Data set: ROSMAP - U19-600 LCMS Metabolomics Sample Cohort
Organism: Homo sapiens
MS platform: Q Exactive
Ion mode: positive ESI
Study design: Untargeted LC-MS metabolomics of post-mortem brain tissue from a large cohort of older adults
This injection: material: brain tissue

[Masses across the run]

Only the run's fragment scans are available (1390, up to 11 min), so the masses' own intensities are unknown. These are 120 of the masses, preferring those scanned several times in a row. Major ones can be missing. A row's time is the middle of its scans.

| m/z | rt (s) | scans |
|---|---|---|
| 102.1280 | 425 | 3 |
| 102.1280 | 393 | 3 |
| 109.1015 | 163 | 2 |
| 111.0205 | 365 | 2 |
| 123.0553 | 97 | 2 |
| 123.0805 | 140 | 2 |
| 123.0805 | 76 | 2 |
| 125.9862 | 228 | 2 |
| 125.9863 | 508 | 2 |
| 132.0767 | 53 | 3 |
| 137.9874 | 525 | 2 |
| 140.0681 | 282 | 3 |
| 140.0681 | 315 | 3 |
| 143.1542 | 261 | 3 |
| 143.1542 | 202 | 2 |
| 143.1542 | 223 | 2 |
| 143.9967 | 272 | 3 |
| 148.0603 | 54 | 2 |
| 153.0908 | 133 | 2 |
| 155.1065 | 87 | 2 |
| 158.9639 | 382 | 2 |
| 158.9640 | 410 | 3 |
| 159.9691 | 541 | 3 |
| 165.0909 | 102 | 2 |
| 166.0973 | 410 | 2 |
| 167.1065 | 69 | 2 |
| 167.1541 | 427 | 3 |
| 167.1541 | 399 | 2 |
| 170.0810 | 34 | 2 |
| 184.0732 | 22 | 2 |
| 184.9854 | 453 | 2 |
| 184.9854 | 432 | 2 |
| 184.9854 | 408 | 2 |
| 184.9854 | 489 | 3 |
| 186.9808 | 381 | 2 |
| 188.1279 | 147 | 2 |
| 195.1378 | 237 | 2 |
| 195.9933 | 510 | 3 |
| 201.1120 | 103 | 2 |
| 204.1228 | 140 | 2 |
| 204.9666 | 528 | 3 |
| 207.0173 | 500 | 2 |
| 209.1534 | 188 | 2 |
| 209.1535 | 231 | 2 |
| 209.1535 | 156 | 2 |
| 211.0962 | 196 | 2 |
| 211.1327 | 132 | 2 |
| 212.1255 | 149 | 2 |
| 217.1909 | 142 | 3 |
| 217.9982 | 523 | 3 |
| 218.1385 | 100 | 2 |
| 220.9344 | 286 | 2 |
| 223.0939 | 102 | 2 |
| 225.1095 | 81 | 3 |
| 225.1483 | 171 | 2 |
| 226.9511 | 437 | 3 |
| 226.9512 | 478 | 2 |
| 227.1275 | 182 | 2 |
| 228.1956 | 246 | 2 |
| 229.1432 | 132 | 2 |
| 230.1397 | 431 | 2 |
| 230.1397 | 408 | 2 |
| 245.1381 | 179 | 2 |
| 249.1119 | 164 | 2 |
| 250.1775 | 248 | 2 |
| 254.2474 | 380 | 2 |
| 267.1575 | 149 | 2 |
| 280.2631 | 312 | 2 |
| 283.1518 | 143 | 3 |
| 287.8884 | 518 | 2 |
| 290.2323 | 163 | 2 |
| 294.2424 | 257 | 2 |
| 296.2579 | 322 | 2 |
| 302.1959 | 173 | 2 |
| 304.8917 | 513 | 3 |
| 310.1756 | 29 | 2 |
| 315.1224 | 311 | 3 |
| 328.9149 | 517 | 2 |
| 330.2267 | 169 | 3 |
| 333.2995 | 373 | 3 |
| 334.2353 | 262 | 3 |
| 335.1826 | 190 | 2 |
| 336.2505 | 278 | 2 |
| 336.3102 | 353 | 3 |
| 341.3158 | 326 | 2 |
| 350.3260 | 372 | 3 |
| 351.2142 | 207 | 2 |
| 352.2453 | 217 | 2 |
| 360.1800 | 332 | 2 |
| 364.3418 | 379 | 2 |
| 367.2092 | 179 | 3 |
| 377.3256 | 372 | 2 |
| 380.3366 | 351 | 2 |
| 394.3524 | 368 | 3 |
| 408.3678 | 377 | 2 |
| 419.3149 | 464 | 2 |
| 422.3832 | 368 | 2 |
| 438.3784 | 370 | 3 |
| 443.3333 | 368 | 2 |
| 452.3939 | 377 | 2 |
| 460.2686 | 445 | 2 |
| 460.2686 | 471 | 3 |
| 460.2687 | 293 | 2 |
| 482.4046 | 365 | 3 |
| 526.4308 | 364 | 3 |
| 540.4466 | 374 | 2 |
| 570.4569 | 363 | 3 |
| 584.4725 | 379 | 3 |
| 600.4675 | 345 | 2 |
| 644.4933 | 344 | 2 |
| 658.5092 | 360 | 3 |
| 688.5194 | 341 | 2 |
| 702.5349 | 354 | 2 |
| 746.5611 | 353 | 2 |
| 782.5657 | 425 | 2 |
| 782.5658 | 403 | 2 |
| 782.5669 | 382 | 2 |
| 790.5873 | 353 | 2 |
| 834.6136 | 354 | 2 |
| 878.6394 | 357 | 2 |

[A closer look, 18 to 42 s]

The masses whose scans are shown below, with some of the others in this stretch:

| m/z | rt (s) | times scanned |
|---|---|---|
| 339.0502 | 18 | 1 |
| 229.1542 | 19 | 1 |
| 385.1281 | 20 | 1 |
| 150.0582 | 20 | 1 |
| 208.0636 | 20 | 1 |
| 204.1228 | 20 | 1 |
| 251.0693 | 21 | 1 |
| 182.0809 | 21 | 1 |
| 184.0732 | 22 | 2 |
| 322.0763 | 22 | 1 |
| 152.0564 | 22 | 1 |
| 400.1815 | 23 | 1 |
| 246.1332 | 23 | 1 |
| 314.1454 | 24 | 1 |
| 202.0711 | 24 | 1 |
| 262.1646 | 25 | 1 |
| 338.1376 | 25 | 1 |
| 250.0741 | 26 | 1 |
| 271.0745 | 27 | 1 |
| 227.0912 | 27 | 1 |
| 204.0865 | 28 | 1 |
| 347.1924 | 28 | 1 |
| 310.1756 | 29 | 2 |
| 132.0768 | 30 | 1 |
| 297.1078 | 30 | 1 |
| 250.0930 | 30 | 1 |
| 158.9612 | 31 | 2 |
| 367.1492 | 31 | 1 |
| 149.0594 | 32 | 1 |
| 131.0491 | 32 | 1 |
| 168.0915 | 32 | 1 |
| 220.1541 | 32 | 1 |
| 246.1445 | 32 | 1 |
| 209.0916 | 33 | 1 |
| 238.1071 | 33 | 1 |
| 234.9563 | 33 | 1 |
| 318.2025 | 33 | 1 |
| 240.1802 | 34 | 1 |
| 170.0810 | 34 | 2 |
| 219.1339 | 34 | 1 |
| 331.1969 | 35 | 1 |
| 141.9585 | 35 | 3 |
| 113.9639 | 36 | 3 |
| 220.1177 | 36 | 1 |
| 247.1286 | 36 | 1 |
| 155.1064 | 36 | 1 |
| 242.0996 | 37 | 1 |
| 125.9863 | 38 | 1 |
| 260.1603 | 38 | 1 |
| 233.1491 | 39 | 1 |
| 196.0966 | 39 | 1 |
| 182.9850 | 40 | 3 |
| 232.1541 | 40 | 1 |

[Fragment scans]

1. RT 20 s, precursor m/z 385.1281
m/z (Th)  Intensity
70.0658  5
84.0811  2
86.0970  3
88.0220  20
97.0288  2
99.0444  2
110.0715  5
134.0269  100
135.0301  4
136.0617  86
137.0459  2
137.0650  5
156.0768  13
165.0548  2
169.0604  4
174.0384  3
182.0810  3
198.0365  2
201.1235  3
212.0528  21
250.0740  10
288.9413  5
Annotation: C14H20N6O5S, [M+H]+: S-adenosylhomocysteine or an isomer (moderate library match). Nc1ncnc2c1ncn2C1OC(CSCCC(N)C(=O)O)C(O)C1O.
Fragment ions: 88.0220: C3H6NS+; 97.0288: C5H5O2+; 99.0444: C5H7O2+; 134.0269: C4H8NO2S+; 136.0617: C5H6N5+; 250.0740: C9H16NO5S+ (C5H5N5 lost)

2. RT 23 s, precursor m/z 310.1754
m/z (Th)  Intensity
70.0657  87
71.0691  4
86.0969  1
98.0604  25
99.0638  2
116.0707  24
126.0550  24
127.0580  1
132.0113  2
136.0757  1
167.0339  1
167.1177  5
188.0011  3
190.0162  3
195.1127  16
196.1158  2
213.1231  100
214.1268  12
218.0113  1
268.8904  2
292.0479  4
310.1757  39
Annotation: [M+H]+ of C15H23N3O4; probably Pro-Pro-Pro, O=C(O)C1CCCN1C(=O)C1CCCN1C(=O)C1CCCN1 or a near isomer. Likely class: Polypeptides.
Fragment ions: 70.0657: C4H8N+; 98.0604: C5H8NO+; 116.0707: C5H10NO2+ (C10H14N2O2 lost); 126.0550: C6H8NO2+ (C9H16N2O2 lost); 167.1177: C9H15N2O+ (C6H9NO3 lost); 195.1127: C10H15N2O2+ (C5H9NO2 lost); 213.1231: C10H17N2O3+ (C5H7NO lost); 310.1757: precursor

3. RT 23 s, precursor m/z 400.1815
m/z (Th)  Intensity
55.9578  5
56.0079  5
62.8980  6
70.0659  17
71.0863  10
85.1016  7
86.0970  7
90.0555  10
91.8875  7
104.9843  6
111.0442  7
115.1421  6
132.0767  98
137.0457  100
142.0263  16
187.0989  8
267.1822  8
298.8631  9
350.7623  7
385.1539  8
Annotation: Low-mass fragments fit 137.0457 C5H5N4O+, 111.0442 C6H7O2+, 90.0555 C3H8NO2+, 86.0970 C5H12N+, 85.1016 C6H13+.

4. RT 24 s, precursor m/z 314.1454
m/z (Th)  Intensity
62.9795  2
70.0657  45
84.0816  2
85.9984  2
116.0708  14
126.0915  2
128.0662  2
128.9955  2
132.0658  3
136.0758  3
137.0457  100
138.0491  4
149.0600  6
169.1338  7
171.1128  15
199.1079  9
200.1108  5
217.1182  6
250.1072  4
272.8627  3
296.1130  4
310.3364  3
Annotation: Tentative composition C12H20N5O5+. This ion alone may not settle the call.
Fragment ions: 70.0657: C4H8N+; 116.0708: C5H10NO2+ (C7H10N4O3 lost); 137.0457: C5H5N4O+ (C7H15NO4 lost); 149.0600: C9H9O2+ (C3H11N5O3 lost); 169.1338: C9H17N2O+ (C3H3N3O4 lost); 171.1128: C8H15N2O2+ (C4H5N3O3 lost); 199.1079: C9H15N2O3+ (C3H5N3O2 lost); 217.1182: C9H17N2O4+ (C3H3N3O lost)

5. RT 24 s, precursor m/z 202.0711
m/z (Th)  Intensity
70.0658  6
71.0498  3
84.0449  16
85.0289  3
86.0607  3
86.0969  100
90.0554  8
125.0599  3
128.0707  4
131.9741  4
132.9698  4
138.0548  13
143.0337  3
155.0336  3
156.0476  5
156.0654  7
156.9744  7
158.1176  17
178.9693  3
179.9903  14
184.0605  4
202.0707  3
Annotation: The ion is C8H12NO5+.
Fragment ions: 70.0658: C4H8N+ (C4H4O5 lost); 84.0449: C4H6NO+ (C4H6O4 lost); 86.0969: C5H12N+ (C3O5 lost); 90.0554: C3H8NO2+ (C5H4O3 lost); 138.0548: C7H8NO2+ (CH2O2 + H2O lost); 156.0654: C7H10NO3+ (CH2O2 lost); 202.0707: precursor

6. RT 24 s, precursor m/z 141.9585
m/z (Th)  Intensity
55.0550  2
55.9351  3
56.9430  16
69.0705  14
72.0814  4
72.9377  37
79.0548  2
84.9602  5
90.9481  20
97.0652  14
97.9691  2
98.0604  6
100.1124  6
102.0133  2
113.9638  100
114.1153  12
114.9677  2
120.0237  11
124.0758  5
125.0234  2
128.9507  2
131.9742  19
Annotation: Likely inorganic or metal-containing ion.

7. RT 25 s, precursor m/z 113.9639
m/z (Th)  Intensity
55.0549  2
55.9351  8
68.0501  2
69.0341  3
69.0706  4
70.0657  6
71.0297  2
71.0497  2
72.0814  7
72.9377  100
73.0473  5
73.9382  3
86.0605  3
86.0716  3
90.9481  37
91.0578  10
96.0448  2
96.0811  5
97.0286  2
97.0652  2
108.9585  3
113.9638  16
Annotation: Reads as iron adduct ion (FeC2H4NO+).

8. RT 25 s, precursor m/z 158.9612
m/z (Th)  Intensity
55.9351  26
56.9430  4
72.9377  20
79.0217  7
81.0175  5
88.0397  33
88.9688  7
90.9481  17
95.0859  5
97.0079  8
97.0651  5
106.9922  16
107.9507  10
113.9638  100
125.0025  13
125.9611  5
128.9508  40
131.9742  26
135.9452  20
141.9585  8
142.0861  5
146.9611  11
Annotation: Likely inorganic or metal-containing ion.

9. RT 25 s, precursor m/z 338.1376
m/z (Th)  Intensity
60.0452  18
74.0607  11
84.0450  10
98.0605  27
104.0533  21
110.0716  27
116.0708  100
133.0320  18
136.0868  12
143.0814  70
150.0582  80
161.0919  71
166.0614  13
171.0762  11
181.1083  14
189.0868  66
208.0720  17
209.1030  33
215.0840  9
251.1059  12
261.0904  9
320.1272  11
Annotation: Tentatively Ser-Thr-Met, CSCCC(NC(=O)C(NC(=O)C(N)CO)C(C)O)C(=O)O or a related isomer (C12H23N3O6S, [M+H]+). Likely class: Carboxylic acids and derivatives.
Fragment ions: 60.0452: C2H6NO+; 74.0607: C3H8NO+; 84.0450: C4H6NO+; 98.0605: C5H8NO+; 104.0533: C4H10NS+; 110.0716: C5H8N3+; 116.0708: C5H10NO2+; 133.0320: C5H9O2S+; 136.0868: C7H10N3+; 143.0814: C6H11N2O2+ (C6H13NO4S lost); 150.0582: C5H12NO2S+ (C7H12N2O4 lost); 161.0919: C6H13N2O3+ (C6H11NO3S lost); 166.0614: C7H8N3O2+; 171.0762: C7H11N2O3+ (C5H13NO3S lost); 189.0868: C7H13N2O4+ (C5H11NO2S lost); 208.0720: C9H10N3O3+; 209.1030: C8H17O6+ (C4H7N3S lost); 251.1059: C9H19N2O4S+ (C3H5NO2 lost); 261.0904: C10H17N2O4S+ (C2H7NO2 lost); 320.1272: C12H22N3O5S+ (H2O lost)
Candidates for C12H23N3O6S [M+H]+, with the chance of each: Ser-Thr-Met, CSCCC(NC(=O)C(NC(=O)C(N)CO)C(C)O)C(=O)O, p=41%; not listed, p=59%

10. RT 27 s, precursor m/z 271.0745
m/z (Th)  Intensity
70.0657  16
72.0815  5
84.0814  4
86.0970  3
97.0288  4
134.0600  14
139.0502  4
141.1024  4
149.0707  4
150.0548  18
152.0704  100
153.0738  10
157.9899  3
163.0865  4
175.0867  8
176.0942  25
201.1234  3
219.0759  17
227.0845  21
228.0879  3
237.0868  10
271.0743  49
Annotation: C11H15N2O4S+; most likely C11H14N2O4S as [M+H]+. No structure assigned.
Fragment ions: 70.0657: C4H8N+; 72.0815: C4H10N+ (C7H5NO4S lost); 134.0600: C8H8NO+ (C3H7NO3S lost); 139.0502: C6H7N2O2+ (C5H8O2S lost); 141.1024: C7H13N2O+ (C4H2O3S lost); 150.0548: C8H8NO2+ (C3H7NO2S lost); 152.0704: C8H10NO2+ (C3H5NO2S lost); 175.0867: C10H11N2O+ (CH4O3S lost); 176.0942: C10H12N2O+•; 219.0759: C11H11N2O3+; 227.0845: C10H15N2O2S+ (CO2 lost); 237.0868: C11H13N2O4+ (H2S lost); 271.0743: precursor
Candidates for C11H14N2O4S [M+H]+, with the chance of each: Cc1ncc(CO)c(C2NC(C(=O)O)CS2)c1O, p=23%; Cc1ncc(CO)c(C=NC(CS)C(=O)O)c1O (in silico), p=4%; not listed, p=73%

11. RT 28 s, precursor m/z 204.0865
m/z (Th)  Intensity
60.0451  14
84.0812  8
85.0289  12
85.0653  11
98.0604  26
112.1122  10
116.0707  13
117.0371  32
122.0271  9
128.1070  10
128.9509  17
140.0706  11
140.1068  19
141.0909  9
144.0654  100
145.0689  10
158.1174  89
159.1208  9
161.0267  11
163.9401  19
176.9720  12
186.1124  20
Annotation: C8H14NO5+; most likely C8H13NO5 as [M+H]+. No structure assigned.

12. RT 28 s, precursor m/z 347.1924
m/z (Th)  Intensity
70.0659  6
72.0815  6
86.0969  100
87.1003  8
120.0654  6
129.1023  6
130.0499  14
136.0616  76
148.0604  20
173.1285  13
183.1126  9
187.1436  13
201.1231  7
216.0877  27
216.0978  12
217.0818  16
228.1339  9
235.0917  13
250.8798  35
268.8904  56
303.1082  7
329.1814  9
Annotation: C14H27N4O6+; most likely C14H26N4O6 as [M+H]+. No structure assigned.
Fragment ions: 70.0659: C4H8N+; 72.0815: C4H10N+; 86.0969: C5H12N+; 120.0654: C4H10NO3+; 129.1023: C6H13N2O+; 130.0499: C5H8NO3+; 148.0604: C5H10NO4+ (C9H17N3O2 lost); 173.1285: C8H17N2O2+ (C6H10N2O4 lost); 183.1126: C9H15N2O2+ (C5H12N2O4 lost); 187.1436: C9H19N2O2+ (C5H8N2O4 lost); 201.1231: C9H17N2O3+ (C5H10N2O3 lost); 216.0877: C9H14NO5+ (C5H13N3O lost); 216.0978: C8H14N3O4+ (C6H13NO2 lost); 217.0818: C8H13N2O5+ (C6H14N2O lost); 228.1339: C10H18N3O3+ (C4H9NO3 lost); 329.1814: C14H25N4O5+ (H2O lost)
Candidates for C14H26N4O6 [M+H]+, with the chance of each: Leu-Asn-Thr, CC(C)CC(N)C(=O)NC(CC(N)=O)C(=O)NC(C(=O)O)C(C)O, p=10%; not listed, p=90%

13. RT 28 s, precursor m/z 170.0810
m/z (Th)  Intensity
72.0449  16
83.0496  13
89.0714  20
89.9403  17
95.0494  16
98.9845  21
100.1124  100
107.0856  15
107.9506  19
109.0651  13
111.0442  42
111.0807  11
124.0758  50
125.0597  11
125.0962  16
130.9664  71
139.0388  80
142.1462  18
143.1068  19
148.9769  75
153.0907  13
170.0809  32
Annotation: The ion is C8H12NO3+. A better scan would help confirm this. Much of the strong signal is not assigned to this ion.

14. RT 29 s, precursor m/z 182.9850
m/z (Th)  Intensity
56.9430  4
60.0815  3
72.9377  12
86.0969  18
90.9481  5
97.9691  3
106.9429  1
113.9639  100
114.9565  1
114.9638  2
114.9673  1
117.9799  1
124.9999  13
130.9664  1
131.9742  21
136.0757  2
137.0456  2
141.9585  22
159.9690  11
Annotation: Likely inorganic or metal-containing ion.

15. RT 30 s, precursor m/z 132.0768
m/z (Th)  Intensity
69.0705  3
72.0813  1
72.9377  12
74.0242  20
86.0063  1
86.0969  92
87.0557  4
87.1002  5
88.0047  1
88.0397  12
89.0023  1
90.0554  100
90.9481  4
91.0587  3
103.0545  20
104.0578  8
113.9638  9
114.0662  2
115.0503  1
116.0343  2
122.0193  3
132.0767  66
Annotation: Likely Creatine, CN(CC(=O)O)C(=N)N (C4H9N3O2, [M+H]+).
Fragment ions: 74.0242: C2H4NO2+ (C2H6N2 lost); 88.0397: C3H6NO2+ (CH4N2 lost); 90.0554: C3H8NO2+ (CH2N2 lost); 132.0767: precursor
Candidates for C4H9N3O2 [M+H]+, with the chance of each: Creatine, CN(CC(=O)O)C(=N)N, p=85%; not listed, p=15%

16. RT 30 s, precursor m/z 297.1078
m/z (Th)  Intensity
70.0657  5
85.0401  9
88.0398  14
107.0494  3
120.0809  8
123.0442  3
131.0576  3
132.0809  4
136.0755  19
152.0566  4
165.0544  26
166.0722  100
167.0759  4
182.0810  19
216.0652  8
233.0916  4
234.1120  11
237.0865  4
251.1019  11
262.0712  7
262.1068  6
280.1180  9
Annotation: Tentatively Aspartyltyrosine, NC(CC(=O)O)C(=O)NC(Cc1ccc(O)cc1)C(=O)O or a related isomer (C13H16N2O6, [M+H]+). Likely class: Carboxylic acids and derivatives.
Fragment ions: 70.0657: C4H8N+; 85.0401: C3H5N2O+; 88.0398: C3H6NO2+; 120.0809: C8H10N+ (C5H7NO6 lost); 136.0755: C8H10NO+ (C5H7NO5 lost); 165.0544: C9H9O3+ (C4H8N2O3 lost); 166.0722: C5H12NO5+ (C8H5NO lost); 182.0810: C9H12NO3+ (C4H5NO3 lost); 216.0652: C12H10NO3+; 237.0865: C11H13N2O4+ (C2H4O2 lost); 251.1019: C12H15N2O4+ (CH2O2 lost); 262.0712: C13H12NO5+ (H2O + NH3 lost)

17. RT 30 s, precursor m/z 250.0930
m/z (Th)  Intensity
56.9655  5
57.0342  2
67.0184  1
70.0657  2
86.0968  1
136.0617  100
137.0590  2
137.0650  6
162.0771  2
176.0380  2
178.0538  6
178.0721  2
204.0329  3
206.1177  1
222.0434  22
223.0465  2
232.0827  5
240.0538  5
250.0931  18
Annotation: The ion is C10H12N5O3+.
Fragment ions: 136.0617: C5H6N5+ (C5H6O3 lost); 232.0827: C10H10N5O2+ (H2O lost); 250.0931: precursor

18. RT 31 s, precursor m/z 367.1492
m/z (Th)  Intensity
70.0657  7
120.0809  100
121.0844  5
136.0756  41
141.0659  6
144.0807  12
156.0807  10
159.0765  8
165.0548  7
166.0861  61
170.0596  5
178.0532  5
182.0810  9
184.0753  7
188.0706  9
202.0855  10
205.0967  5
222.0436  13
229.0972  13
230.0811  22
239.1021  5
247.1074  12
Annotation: C17H23N2O7+; most likely C17H22N2O7 as [M+H]+. No structure assigned.
Fragment ions: 70.0657: C4H8N+; 120.0809: C8H10N+; 136.0756: C8H10NO+; 141.0659: C6H9N2O2+; 144.0807: C10H10N+; 156.0807: C11H10N+; 159.0765: C6H11N2O3+; 165.0548: C9H9O3+; 166.0861: C9H12NO2+; 170.0596: C11H8NO+ (C6H15NO6 lost); 182.0810: C9H12NO3+ (C8H11NO4 lost); 184.0753: C12H10NO+ (C5H13NO6 lost); 188.0706: C11H10NO2+ (C6H13NO5 lost); 202.0855: C12H12NO2+ (C5H11NO5 lost); 205.0967: C11H13N2O2+ (C6H10O5 lost); 229.0972: C13H13N2O2+ (C4H10O5 lost); 230.0811: C13H12NO3+ (C4H11NO4 lost); 239.1021: C11H15N2O4+ (C6H8O3 lost); 247.1074: C13H15N2O3+ (C4H8O4 lost)
Candidates for C17H22N2O7 [M+H]+, with the chance of each: Tryptophan 2-C-mannoside, NC(Cc1c(C2OC(CO)C(O)C(O)C2O)[nH]c2ccccc12)C(=O)O, p=28%; 1-beta-D-Glucopyranosyl-L-tryptophan, NC(Cc1cn(C2OC(CO)C(O)C(O)C2O)c2ccccc12)C(=O)O, p=7%; not listed, p=65%

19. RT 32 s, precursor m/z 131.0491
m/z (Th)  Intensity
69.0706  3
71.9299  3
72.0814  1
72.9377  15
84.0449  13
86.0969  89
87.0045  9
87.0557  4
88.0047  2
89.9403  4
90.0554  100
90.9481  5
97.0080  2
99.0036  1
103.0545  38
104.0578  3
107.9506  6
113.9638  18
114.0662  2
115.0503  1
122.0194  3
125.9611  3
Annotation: Mass differences fit CO to 103.0545. Low-mass fragments fit 103.0545 C8H7+.

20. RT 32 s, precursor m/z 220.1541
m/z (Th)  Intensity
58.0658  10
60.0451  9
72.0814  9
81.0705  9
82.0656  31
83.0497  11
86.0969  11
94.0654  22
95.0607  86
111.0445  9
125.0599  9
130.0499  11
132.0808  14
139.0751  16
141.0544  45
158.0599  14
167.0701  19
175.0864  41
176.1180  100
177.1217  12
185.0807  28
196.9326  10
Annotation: Tentative composition C10H22NO4+. A better scan would help confirm this. Much of the strong signal is not assigned to this ion.

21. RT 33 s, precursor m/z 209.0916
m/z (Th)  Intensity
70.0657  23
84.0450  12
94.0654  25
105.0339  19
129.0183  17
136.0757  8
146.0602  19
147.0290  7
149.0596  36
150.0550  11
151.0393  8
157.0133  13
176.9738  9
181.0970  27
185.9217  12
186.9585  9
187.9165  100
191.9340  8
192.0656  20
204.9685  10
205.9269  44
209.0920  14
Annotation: C10H12N2O3, seen as [M+H]+; assigned to Kynurenine, Nc1ccccc1C(=O)CC(N)C(=O)O.

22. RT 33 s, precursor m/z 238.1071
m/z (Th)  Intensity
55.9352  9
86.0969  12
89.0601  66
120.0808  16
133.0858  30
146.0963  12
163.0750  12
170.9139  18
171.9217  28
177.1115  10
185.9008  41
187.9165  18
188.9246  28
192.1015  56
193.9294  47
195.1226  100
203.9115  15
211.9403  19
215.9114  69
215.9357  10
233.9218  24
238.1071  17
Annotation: C12H16NO4+; most likely C12H15NO4 as [M+H]+. No structure assigned. Much of the strong signal is not assigned to this ion.

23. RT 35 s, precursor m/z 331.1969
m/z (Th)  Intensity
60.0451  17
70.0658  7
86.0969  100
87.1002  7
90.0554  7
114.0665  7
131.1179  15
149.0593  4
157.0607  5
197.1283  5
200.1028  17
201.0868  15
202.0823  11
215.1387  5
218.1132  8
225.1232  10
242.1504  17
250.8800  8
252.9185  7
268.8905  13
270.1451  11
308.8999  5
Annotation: C14H27N4O5+; most likely C14H26N4O5 as [M+H]+. No structure assigned.
Fragment ions: 60.0451: C2H6NO+; 70.0658: C4H8N+; 86.0969: C5H12N+; 90.0554: C3H8NO2+; 114.0665: C4H8N3O+; 131.1179: C6H15N2O+; 149.0593: C9H9O2+; 157.0607: C6H9N2O3+ (C8H18N2O2 lost); 197.1283: C10H17N2O2+ (C4H10N2O3 lost); 200.1028: C8H14N3O3+ (C6H13NO2 lost); 201.0868: C8H13N2O4+ (C6H14N2O lost); 202.0823: C7H12N3O4+ (C7H15NO lost); 215.1387: C10H19N2O3+ (C4H8N2O2 lost); 218.1132: C8H16N3O4+ (C6H11NO lost); 225.1232: C11H17N2O3+ (C3H10N2O2 lost); 242.1504: C11H20N3O3+ (C3H7NO2 lost); 270.1451: C12H20N3O4+ (C2H7NO lost)
Candidates for C14H26N4O5 [M+H]+, with the chance of each: Leu-Gln-Ala, CC(C)CC(N)C(=O)NC(CCC(N)=O)C(=O)NC(C)C(=O)O, p=16%; Ile-Gln-Ala, CCC(C)C(N)C(=O)NC(CCC(N)=O)C(=O)NC(C)C(=O)O, p=13%; not listed, p=71%

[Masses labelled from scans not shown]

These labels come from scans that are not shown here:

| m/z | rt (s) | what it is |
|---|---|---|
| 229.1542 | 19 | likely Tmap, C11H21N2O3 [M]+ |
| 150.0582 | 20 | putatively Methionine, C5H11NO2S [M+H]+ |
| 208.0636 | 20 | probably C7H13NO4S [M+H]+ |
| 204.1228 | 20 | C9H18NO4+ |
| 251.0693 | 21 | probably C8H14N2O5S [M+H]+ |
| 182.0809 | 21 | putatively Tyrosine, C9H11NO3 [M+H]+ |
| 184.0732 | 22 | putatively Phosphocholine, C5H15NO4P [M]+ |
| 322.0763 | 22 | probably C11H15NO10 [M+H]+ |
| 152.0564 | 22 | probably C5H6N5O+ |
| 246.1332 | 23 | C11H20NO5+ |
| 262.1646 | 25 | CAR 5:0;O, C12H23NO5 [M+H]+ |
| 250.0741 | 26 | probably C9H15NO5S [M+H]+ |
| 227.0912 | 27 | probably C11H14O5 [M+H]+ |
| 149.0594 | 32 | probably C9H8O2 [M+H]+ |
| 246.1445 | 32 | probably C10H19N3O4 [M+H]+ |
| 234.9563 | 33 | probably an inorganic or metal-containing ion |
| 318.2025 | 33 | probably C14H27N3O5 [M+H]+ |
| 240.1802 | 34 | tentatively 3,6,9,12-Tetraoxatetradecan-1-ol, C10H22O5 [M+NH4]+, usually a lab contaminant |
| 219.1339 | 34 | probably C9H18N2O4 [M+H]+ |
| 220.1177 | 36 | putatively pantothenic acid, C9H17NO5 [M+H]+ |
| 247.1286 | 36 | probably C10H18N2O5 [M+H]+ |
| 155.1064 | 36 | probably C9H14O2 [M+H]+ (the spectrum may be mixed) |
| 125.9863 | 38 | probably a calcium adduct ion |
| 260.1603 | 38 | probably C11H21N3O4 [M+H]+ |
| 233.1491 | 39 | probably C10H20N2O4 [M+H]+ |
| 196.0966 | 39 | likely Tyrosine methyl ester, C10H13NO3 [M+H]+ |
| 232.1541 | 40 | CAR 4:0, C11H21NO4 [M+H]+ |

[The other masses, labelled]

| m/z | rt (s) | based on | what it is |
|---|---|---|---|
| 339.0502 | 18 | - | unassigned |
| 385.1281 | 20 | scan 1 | tentatively S-adenosylhomocysteine or an isomer, C14H20N6O5S [M+H]+ |
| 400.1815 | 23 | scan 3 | unassigned |
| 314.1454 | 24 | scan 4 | tentatively C12H20N5O5+ |
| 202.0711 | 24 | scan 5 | C8H12NO5+ |
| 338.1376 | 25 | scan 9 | tentatively Ser-Thr-Met or an isomer, C12H23N3O6S [M+H]+ |
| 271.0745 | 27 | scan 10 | probably C11H14N2O4S [M+H]+ |
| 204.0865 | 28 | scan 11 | probably C8H13NO5 [M+H]+ |
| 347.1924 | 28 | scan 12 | probably C14H26N4O6 [M+H]+ |
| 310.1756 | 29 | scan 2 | likely Pro-Pro-Pro or an isomer, C15H23N3O4 [M+H]+ |
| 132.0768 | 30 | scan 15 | likely Creatine, C4H9N3O2 [M+H]+ |
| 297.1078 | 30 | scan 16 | tentatively Aspartyltyrosine or an isomer, C13H16N2O6 [M+H]+ |
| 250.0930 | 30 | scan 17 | C10H12N5O3+ |
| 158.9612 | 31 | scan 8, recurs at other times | probably an inorganic or metal-containing ion (perhaps background, or a peak's tail) |
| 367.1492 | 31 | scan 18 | probably C17H22N2O7 [M+H]+ |
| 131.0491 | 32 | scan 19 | unassigned |
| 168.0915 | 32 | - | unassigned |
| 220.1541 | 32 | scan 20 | tentatively C10H22NO4+ (the spectrum may be mixed) |
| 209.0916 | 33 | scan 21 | likely Kynurenine, C10H12N2O3 [M+H]+ |
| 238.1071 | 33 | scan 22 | probably C12H15NO4 [M+H]+ (the spectrum may be mixed) |
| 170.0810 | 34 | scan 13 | probably C8H12NO3+ (the spectrum may be mixed) |
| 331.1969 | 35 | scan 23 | probably C14H26N4O5 [M+H]+ |
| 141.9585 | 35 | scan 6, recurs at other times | probably an inorganic or metal-containing ion (perhaps background, or a peak's tail) |
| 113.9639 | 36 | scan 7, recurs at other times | probably an iron adduct ion (perhaps background, or a peak's tail) |
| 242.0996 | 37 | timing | probably [M+Na]+ of the molecule that gives 220.1177 (putatively pantothenic acid) |
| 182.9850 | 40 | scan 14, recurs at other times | probably an inorganic or metal-containing ion (perhaps background, or a peak's tail) |

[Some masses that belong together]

- At 36 s, 2 masses probably come from one molecule, putatively pantothenic acid (C9H17NO5): 220.1177 [M+H]+ and 242.0996 [M+Na]+.